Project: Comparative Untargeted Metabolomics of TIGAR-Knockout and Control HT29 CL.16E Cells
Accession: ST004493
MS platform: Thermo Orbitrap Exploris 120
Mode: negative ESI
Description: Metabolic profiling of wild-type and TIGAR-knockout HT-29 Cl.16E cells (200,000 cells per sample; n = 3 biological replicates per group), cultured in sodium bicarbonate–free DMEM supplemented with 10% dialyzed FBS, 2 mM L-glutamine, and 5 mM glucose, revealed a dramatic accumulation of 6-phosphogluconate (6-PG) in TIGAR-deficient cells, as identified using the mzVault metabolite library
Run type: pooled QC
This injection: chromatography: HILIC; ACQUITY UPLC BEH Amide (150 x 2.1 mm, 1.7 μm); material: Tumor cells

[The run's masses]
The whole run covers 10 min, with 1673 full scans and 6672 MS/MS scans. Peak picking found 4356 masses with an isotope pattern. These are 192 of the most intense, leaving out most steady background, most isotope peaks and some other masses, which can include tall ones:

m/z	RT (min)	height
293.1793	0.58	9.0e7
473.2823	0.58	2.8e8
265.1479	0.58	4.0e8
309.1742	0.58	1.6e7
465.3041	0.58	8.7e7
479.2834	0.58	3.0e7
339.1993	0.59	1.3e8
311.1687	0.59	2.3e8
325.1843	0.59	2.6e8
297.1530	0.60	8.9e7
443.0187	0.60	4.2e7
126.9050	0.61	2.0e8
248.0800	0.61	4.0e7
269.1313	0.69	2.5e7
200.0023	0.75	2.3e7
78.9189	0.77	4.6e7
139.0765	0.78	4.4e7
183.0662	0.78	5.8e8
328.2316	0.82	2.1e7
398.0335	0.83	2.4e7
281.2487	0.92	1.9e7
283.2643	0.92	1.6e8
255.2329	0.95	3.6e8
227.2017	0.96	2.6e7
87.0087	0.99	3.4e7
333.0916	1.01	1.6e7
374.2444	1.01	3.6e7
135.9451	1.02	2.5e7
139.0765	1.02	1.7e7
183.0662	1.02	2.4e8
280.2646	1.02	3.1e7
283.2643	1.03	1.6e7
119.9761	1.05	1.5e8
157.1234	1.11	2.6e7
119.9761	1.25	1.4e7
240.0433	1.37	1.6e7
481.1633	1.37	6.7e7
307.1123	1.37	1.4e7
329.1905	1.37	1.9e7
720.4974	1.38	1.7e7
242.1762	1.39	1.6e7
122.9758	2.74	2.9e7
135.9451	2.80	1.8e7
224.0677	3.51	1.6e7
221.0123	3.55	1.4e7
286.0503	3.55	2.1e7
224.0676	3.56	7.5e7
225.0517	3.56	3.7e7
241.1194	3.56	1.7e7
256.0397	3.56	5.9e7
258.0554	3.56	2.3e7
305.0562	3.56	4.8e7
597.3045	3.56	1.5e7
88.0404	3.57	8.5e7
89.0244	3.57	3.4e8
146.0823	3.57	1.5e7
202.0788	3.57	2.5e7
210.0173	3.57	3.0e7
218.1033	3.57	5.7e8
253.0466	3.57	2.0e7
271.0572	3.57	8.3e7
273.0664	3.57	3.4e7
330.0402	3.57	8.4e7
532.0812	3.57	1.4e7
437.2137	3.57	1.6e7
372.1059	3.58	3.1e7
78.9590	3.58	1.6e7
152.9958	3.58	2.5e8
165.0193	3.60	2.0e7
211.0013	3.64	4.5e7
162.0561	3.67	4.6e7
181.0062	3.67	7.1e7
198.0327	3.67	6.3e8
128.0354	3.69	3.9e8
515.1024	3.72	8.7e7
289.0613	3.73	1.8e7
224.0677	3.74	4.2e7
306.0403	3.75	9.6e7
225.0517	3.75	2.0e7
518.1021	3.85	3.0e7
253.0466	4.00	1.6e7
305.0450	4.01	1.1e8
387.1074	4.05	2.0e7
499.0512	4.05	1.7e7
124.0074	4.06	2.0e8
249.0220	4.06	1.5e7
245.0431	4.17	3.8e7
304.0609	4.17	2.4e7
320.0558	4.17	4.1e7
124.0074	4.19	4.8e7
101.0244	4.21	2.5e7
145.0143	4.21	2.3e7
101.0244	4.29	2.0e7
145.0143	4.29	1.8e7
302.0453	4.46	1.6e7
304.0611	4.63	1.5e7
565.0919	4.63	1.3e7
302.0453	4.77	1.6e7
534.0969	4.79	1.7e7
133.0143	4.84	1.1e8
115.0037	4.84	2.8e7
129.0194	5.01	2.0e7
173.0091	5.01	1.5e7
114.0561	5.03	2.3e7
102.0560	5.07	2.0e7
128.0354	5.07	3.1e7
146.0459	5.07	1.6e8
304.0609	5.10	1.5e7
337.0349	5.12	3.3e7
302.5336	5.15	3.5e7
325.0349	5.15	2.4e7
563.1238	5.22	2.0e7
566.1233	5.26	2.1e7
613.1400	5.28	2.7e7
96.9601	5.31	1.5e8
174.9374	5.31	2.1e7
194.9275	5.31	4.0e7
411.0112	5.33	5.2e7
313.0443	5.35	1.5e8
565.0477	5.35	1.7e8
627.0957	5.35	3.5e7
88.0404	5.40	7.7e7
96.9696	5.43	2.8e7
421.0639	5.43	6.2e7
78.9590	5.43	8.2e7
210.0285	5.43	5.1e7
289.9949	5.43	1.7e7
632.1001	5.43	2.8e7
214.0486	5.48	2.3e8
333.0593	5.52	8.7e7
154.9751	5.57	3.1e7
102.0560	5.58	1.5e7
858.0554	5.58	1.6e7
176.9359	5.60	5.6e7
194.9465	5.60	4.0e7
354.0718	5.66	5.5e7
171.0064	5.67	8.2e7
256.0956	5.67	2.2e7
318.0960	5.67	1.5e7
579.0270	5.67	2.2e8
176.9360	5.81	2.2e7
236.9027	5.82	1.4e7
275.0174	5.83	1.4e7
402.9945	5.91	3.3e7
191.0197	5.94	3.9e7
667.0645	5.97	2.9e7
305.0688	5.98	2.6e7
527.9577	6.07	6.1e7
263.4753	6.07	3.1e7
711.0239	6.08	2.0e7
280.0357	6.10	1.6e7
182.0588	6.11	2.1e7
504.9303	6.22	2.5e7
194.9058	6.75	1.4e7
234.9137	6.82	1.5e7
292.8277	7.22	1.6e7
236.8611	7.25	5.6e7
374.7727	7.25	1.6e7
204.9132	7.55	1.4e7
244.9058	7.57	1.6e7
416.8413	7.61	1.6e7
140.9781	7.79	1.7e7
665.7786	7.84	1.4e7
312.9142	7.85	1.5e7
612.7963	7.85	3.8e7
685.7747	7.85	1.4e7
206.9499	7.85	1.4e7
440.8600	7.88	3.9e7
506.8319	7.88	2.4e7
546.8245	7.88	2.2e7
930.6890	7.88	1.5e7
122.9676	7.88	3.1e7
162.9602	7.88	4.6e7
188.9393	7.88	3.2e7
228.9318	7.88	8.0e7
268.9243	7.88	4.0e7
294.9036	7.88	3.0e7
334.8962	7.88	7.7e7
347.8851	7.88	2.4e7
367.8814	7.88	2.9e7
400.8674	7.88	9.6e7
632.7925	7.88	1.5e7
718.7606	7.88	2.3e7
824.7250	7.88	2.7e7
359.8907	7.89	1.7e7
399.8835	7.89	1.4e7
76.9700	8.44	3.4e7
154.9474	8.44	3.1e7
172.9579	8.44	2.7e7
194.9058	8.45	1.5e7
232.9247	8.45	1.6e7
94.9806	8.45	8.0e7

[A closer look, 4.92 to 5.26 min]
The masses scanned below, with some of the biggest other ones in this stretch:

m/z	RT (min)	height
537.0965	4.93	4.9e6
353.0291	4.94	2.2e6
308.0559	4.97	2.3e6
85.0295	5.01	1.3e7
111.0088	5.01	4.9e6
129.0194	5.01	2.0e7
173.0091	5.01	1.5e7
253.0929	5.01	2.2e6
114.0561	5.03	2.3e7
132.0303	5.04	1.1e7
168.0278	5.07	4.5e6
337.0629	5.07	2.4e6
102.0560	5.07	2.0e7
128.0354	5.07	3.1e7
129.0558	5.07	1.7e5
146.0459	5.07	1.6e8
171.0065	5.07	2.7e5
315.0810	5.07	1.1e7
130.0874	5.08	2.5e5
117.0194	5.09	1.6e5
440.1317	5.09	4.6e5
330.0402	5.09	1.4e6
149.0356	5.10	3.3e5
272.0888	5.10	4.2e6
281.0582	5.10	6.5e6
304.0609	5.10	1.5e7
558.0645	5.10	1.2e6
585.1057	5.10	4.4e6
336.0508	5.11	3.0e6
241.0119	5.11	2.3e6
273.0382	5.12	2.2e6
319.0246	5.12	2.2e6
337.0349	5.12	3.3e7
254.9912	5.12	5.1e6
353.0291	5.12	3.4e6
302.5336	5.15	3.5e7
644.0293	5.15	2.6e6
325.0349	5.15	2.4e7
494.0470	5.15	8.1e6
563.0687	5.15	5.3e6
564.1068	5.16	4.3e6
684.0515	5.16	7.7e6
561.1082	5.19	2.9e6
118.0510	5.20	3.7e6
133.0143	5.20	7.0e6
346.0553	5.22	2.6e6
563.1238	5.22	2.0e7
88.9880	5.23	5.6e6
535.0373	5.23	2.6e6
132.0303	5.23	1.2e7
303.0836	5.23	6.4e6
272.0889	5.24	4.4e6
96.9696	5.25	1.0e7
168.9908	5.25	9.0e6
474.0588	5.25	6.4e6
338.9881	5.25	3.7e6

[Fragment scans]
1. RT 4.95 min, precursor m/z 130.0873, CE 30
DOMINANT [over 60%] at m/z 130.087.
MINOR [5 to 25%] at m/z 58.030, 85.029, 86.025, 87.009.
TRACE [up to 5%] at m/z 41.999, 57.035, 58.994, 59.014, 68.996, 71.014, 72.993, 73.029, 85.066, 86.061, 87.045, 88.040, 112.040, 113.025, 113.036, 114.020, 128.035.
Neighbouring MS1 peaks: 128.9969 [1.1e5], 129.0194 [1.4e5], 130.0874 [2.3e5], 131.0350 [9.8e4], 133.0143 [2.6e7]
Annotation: Composition C6H12NO2-; not identified further. (p = 0.99).
Peaks: 130.087 C6H12NO2- precursor; 88.040 C3H6NO2- (loss of C3H6); 87.045 C4H7O2- (loss of C2H5N); 86.061 C4H8NO- (loss of C2H4O); 86.025 C3H4NO2- (loss of C3H8); 85.066 C5H9O- (loss of CH3NO); 85.029 C4H5O2- (loss of C2H7N); 73.029 C3H5O2- (loss of C3H7N); 71.014 C3H3O2- (loss of C3H9N); 59.014 C2H3O2- (loss of C4H9N); 58.030 C2H4NO- (loss of C4H8O); 57.035 C3H5O- (loss of C3H7NO); 41.999 CNO- (loss of C5H12O)

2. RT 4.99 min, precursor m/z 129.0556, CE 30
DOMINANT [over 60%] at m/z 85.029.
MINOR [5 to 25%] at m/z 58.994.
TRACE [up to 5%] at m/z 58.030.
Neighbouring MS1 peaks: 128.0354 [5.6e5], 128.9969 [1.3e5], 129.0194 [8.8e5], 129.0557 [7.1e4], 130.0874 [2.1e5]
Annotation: Composition C6H9O3-; not identified further. (p = 1.00).
Peaks: 85.029 C4H5O2- (loss of C2H4O)

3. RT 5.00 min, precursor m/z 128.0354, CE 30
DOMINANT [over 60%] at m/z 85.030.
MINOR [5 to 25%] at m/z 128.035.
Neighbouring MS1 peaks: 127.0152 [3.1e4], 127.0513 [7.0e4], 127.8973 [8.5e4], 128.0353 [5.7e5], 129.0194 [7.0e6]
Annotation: Composition C5H6NO3-; not identified further. A better scan would help confirm this. (p = 0.98).
Peaks: 128.035 C5H6NO3- precursor; 85.030 C4H5O2- (loss of HNCO)

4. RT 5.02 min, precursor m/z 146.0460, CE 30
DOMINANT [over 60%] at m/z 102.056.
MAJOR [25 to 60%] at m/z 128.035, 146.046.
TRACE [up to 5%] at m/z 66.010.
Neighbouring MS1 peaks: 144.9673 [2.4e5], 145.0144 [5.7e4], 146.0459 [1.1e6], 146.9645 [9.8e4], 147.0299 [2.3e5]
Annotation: Composition C5H8NO4-; not identified further. (p = 1.00).
Peaks: 146.046 C5H8NO4- precursor; 128.035 C5H6NO3- (loss of H2O); 102.056 C4H8NO2- (loss of CO2)

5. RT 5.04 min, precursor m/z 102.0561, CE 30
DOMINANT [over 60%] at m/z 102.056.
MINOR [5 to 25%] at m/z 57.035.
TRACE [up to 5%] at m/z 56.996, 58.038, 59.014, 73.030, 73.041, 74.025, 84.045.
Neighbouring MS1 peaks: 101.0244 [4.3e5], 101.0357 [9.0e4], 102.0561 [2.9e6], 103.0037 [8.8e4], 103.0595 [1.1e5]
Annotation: Comes out with scan 4, whose fragments include this mass, so it may be a piece broken off in the ion source. From this scan alone: Composition C4H8NO2-; not identified further. Possibly formed in the source. (p = 1.00).
Peaks: 102.056 C4H8NO2- precursor; 84.045 C4H6NO- (loss of H2O); 74.025 C2H4NO2- (loss of C2H4); 73.030 C3H5O2- (loss of CH3N); 59.014 C2H3O2- (loss of C2H5N); 57.035 C3H5O- (loss of CH3NO)

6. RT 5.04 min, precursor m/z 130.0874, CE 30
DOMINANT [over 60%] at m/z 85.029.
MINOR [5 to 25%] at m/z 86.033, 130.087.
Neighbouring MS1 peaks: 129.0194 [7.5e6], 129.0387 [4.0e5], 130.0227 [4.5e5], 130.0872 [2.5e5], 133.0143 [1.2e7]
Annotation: Composition C6H12NO2-; not identified further. (p = 0.99).
Peaks: 130.087 C6H12NO2- precursor; 85.029 C4H5O2- (loss of C2H7N)

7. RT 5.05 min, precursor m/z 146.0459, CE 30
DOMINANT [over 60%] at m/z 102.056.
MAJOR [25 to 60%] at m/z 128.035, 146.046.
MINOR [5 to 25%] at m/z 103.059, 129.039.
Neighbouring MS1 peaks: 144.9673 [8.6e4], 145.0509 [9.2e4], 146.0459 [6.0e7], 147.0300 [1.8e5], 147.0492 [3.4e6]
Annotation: Composition C5H8NO4-; not identified further. (p = 1.00). Class: Carboxylic acids and derivatives.
Peaks: 146.046 C5H8NO4- precursor; 128.035 C5H6NO3- (loss of H2O); 102.056 C4H8NO2- (loss of CO2)

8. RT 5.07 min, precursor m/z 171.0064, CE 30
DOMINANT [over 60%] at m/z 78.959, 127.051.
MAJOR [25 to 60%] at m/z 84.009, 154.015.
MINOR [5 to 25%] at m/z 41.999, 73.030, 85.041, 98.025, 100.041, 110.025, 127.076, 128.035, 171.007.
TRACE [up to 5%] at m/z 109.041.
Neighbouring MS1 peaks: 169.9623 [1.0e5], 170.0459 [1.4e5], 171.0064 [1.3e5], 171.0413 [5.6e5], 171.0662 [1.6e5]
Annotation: C3H8O6P-; most likely C3H9O6P as [M-H]-. No structure assigned. Much of the strong signal is not assigned to this ion. The spectrum may be mixed.

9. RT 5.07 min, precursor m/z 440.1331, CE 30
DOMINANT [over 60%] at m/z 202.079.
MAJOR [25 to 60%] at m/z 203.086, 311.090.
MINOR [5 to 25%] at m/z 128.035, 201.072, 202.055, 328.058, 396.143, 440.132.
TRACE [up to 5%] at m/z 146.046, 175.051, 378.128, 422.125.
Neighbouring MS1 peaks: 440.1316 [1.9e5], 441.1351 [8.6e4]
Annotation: Composition C19H18N7O6-; not identified further. A better scan would help confirm this. (p = 0.98).
Peaks: 440.132 C19H18N7O6- precursor; 396.143 C18H18N7O4- (loss of CO2); 311.090 C14H11N6O3-; 175.051 C9H7N2O2-; 128.035 C5H6NO3-

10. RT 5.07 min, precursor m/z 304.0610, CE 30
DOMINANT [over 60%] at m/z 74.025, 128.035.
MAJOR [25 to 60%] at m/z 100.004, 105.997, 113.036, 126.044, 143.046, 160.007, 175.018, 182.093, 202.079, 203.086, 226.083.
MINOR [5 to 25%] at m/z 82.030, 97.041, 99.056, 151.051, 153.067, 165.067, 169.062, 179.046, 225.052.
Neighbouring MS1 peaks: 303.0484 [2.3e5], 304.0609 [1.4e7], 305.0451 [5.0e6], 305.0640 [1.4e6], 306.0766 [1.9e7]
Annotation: C10H14N3O6S-; most likely C10H15N3O6S as [M-H]-. No structure assigned. (p = 0.94). Class: Carboxylic acids and derivatives.
Peaks: 226.083 C9H12N3O4- (loss of CH2O2S); 225.052 C9H9N2O5- (loss of CH5NOS); 182.093 C8H12N3O2-; 179.046 C8H7N2O3-; 175.018 C5H7N2O3S-; 169.062 C7H9N2O3-; 165.067 C8H9N2O2-; 160.007 C5H6NO3S-; 153.067 C7H9N2O2-; 151.051 C7H7N2O2-; 143.046 C5H7N2O3-; 128.035 C5H6NO3-; 126.044 C5H6N2O2-•; 113.036 C4H5N2O2-; 105.997 C2H4NO2S-; 100.004 C3H2NO3-; 99.056 C4H7N2O-; 97.041 C4H5N2O-; 82.030 C4H4NO-; 74.025 C2H4NO2-

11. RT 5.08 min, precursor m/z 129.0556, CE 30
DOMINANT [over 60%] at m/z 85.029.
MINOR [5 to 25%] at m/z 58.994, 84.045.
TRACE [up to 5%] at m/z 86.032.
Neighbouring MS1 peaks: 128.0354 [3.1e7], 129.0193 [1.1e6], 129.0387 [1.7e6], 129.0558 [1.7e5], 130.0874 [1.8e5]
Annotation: Composition C6H9O3-; not identified further. (p = 1.00).
Peaks: 85.029 C4H5O2- (loss of C2H4O)

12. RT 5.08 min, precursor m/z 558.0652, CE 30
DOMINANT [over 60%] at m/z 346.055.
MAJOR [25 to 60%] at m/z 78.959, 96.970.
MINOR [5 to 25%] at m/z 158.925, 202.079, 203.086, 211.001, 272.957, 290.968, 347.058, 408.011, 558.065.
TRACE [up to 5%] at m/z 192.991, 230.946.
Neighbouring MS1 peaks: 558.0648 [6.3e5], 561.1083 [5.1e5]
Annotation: Adenosine 5'-diphosphoribose, C15H23N5O14P2, [M-H]-, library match (level 2). SMILES Nc1ncnc2c1ncn2C1OC(COP(=O)(O)OP(=O)(O)OCC2OC(O)C(O)C2O)C(O)C1O The isomer Nc1ncnc2c1ncn2C1OC(COP(=O)(O)OP(=O)(O)OCC(O)C(O)C(O)C=O)C(O)C1O fits about as well.
Peaks: 558.065 C15H22N5O14P2- precursor; 290.968 C5H9O10P2-; 272.957 C5H7O9P2-; 230.946 C3H5O8P2-; 211.001 C5H8O7P-; 192.991 C5H6O6P-; 96.970 H2O4P-; 78.959 O3P-

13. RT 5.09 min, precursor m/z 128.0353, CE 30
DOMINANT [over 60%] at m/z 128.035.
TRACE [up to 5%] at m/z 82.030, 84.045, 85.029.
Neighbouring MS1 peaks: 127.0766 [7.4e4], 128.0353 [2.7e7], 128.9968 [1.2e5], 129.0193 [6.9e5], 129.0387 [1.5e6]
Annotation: Elutes with scan 4, which has this ion among its fragments, so it may be a piece formed before the scan. Going by this scan only: Composition C5H6NO3-; not identified further. (p = 1.00).
Peaks: 128.035 C5H6NO3- precursor; 85.029 C4H5O2- (loss of HNCO); 84.045 C4H6NO- (loss of CO2); 82.030 C4H4NO- (loss of CH2O2)

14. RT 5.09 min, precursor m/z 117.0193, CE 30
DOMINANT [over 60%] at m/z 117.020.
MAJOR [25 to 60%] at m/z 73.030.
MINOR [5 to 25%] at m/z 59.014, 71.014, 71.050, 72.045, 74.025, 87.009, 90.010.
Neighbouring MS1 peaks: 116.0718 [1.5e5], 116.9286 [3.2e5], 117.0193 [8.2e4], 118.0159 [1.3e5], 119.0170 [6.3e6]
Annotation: Composition C4H5O4-; not identified further. (p = 1.00).
Peaks: 117.020 C4H5O4- precursor; 87.009 C3H3O3- (loss of CH2O); 73.030 C3H5O2- (loss of CO2); 71.014 C3H3O2- (loss of CH2O2); 59.014 C2H3O2- (loss of C2H2O2)

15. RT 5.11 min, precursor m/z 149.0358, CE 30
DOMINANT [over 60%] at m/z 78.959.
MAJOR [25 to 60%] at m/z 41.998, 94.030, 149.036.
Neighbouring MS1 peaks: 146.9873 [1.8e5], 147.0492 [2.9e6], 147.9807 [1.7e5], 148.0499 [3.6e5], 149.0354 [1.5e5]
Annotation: C7H5N2O2-; most likely C7H6N2O2 as [M-H]-. No structure assigned.

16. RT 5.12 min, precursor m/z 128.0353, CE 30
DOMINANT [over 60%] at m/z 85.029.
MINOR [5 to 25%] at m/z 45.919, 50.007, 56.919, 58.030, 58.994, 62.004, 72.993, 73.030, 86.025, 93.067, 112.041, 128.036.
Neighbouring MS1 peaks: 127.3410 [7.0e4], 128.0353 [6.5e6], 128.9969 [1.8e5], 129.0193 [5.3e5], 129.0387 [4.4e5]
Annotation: Comes out with scan 4, whose fragments include this mass, so it may be a piece formed before the scan. Going by this scan only: Composition C5H6NO3-; not identified further. (p = 0.98).
Peaks: 128.036 C5H6NO3- precursor; 86.025 C3H4NO2- (loss of C2H2O); 85.029 C4H5O2- (loss of HNCO); 73.030 C3H5O2- (loss of C2HNO); 72.993 C2HO3- (loss of C3H5N); 62.004 C4N-; 58.030 C2H4NO- (loss of C3H2O2)

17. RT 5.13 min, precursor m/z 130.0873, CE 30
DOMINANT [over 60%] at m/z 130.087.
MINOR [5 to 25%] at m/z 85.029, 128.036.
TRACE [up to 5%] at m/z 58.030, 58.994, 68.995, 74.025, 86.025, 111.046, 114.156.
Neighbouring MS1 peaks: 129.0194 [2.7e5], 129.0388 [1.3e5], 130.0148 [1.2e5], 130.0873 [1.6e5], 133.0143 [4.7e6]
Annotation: Composition C6H12NO2-; not identified further. (p = 0.94).
Peaks: 130.087 C6H12NO2- precursor; 86.025 C3H4NO2- (loss of C3H8); 85.029 C4H5O2- (loss of C2H7N); 74.025 C2H4NO2- (loss of C4H8); 58.030 C2H4NO- (loss of C4H8O)

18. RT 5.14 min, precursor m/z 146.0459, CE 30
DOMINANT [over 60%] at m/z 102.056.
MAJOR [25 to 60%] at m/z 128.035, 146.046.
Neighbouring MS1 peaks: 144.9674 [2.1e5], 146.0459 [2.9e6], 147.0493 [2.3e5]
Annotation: Composition C5H8NO4-; not identified further. (p = 1.00). Class: Carboxylic acids and derivatives.
Peaks: 146.046 C5H8NO4- precursor; 128.035 C5H6NO3- (loss of H2O); 102.056 C4H8NO2- (loss of CO2)

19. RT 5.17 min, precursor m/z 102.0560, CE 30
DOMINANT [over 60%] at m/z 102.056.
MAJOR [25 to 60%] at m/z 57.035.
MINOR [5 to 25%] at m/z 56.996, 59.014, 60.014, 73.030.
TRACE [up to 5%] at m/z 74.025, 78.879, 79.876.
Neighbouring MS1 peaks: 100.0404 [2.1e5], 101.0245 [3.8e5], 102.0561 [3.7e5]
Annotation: Appears at about the same time as scan 4, whose fragments include this mass, so it may be a piece formed before the scan. Without that clue: Composition C4H8NO2-; not identified further. Possibly formed in the source. (p = 1.00).
Peaks: 102.056 C4H8NO2- precursor; 74.025 C2H4NO2- (loss of C2H4); 73.030 C3H5O2- (loss of CH3N); 59.014 C2H3O2- (loss of C2H5N); 57.035 C3H5O- (loss of CH3NO)

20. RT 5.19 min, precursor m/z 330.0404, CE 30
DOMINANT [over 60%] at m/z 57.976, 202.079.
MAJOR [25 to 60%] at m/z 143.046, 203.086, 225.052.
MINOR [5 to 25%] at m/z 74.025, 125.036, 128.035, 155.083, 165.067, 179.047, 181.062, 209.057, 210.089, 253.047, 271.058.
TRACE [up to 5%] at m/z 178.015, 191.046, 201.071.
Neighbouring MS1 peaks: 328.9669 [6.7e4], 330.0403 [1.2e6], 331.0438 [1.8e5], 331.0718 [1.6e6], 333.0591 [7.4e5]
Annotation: C11H12N3O7S-; most likely C11H13N3O7S as [M-H]-. No structure assigned. A better scan would help confirm this. (p = 0.86).
Peaks: 271.058 C10H11N2O7- (loss of CHNS); 253.047 C10H9N2O6- (loss of CH3NOS); 225.052 C9H9N2O5-; 210.089 C9H12N3O3-; 209.057 C9H9N2O4-; 191.046 C9H7N2O3-; 181.062 C8H9N2O3-; 179.047 C8H7N2O3-; 165.067 C8H9N2O2-; 143.046 C5H7N2O3-; 128.035 C5H6NO3-; 125.036 C5H5N2O2-; 74.025 C2H4NO2-; 57.976 CNS-

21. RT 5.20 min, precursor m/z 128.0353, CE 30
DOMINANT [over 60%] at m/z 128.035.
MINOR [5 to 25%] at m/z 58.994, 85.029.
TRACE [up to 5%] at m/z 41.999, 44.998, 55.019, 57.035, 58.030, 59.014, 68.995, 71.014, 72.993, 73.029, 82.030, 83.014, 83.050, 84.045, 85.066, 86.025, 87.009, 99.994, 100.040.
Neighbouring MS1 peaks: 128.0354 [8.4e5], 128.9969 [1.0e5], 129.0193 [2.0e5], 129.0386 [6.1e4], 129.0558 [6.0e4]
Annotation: Appears at about the same time as scan 4, whose fragments include this mass, so it may be a piece broken off in the ion source. From this scan alone: Composition C5H6NO3-; not identified further. (p = 0.99).
Peaks: 128.035 C5H6NO3- precursor; 100.040 C4H6NO2- (loss of CO); 87.009 C3H3O3- (loss of C2H3N); 86.025 C3H4NO2- (loss of C2H2O); 85.029 C4H5O2- (loss of HNCO); 84.045 C4H6NO- (loss of CO2); 83.014 C4H3O2- (loss of CH3NO); 82.030 C4H4NO- (loss of CH2O2); 73.029 C3H5O2- (loss of C2HNO); 72.993 C2HO3- (loss of C3H5N); 71.014 C3H3O2- (loss of C2H3NO); 59.014 C2H3O2- (loss of C3H3NO); 58.030 C2H4NO- (loss of C3H2O2); 57.035 C3H5O- (loss of C2HNO2); 55.019 C3H3O- (loss of C2H3NO2); 44.998 CHO2- (loss of C4H5NO); 41.999 CNO- (loss of C4H6O2)

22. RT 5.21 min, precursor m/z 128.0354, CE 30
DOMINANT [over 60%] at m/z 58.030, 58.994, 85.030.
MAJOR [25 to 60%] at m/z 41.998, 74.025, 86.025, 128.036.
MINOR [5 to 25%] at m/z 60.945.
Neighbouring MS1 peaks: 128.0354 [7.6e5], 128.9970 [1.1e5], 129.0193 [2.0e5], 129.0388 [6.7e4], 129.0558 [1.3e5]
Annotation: Elutes with scan 4, which has this ion among its fragments, so it may be a piece broken off in the ion source. From this scan alone: Composition C5H6NO3-; not identified further. (p = 1.00).
Peaks: 128.036 C5H6NO3- precursor; 86.025 C3H4NO2- (loss of C2H2O); 85.030 C4H5O2- (loss of HNCO); 74.025 C2H4NO2- (loss of C3H2O); 58.030 C2H4NO- (loss of C3H2O2); 41.998 CNO- (loss of C4H6O2)

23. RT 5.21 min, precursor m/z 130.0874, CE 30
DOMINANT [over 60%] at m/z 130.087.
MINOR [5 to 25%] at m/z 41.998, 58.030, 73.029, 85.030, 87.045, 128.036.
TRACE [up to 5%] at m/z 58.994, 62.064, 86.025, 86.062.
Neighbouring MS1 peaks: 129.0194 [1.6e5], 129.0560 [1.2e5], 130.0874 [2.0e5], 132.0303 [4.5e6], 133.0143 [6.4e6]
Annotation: Composition C6H12NO2-; not identified further. (p = 1.00).
Peaks: 130.087 C6H12NO2- precursor; 87.045 C4H7O2- (loss of C2H5N); 86.062 C4H8NO- (loss of C2H4O); 86.025 C3H4NO2- (loss of C3H8); 85.030 C4H5O2- (loss of C2H7N); 73.029 C3H5O2- (loss of C3H7N); 58.030 C2H4NO- (loss of C4H8O); 41.998 CNO- (loss of C5H12O)

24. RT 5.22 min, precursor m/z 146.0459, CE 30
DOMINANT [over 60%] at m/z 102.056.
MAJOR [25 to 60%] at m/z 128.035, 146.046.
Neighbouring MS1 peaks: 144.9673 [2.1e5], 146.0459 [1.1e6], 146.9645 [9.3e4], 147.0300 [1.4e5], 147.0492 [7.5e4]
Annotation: Composition C5H8NO4-; not identified further. (p = 1.00). Class: Carboxylic acids and derivatives.
Peaks: 146.046 C5H8NO4- precursor; 128.035 C5H6NO3- (loss of H2O); 102.056 C4H8NO2- (loss of CO2)

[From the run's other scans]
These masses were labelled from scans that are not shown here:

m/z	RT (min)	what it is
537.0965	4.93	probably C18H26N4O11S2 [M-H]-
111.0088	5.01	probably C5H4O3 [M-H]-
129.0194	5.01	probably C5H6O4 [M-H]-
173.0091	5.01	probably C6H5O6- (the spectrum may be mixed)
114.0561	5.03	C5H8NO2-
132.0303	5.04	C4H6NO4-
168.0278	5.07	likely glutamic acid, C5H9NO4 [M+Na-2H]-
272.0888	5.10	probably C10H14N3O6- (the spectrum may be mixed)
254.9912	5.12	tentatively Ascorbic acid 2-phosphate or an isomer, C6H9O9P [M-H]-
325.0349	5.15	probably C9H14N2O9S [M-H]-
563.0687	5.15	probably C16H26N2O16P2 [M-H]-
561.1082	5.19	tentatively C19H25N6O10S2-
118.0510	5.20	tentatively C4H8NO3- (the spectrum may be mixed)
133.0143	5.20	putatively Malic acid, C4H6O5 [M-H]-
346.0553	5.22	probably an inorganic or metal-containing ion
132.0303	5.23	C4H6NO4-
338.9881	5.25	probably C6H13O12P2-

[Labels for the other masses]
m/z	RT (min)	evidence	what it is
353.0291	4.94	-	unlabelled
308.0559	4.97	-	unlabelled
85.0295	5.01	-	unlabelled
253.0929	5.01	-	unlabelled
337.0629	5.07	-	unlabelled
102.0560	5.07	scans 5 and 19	C4H8NO2-
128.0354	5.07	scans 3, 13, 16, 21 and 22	probably C5H6NO3-
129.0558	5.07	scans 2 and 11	C6H9O3-
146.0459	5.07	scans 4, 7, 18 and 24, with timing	probably [M-H]- of the molecule that gives 168.0278 (likely glutamic acid)
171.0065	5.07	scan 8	probably C3H9O6P [M-H]- (the spectrum may be mixed)
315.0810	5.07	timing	probably [2M+Na-2H]- of the molecule that gives 168.0278 (likely glutamic acid)
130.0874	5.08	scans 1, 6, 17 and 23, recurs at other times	C6H12NO2- (perhaps background, or a peak's tail)
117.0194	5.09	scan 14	C4H5O4-
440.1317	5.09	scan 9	probably C19H18N7O6-
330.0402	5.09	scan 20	probably C11H13N3O7S [M-H]-
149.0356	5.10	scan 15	probably C7H6N2O2 [M-H]-
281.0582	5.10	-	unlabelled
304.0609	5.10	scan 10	probably C10H15N3O6S [M-H]-
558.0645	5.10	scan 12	putatively Adenosine 5'-diphosphoribose or an isomer, C15H23N5O14P2 [M-H]-
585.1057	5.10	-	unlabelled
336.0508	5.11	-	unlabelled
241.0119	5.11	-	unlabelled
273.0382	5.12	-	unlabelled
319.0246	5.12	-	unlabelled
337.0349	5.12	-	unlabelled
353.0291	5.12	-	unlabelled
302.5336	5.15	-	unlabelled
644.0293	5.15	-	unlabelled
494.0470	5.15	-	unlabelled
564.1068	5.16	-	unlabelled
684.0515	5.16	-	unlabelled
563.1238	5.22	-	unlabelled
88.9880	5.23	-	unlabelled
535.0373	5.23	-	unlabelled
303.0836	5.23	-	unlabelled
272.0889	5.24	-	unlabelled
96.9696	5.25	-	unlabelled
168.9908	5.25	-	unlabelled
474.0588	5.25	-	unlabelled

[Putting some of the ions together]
- At 5.07 min, 3 masses probably come from one molecule, likely glutamic acid (C5H9NO4): 168.0278 [M+Na-2H]-, 146.0459 [M-H]- and 315.0810 [2M+Na-2H]-.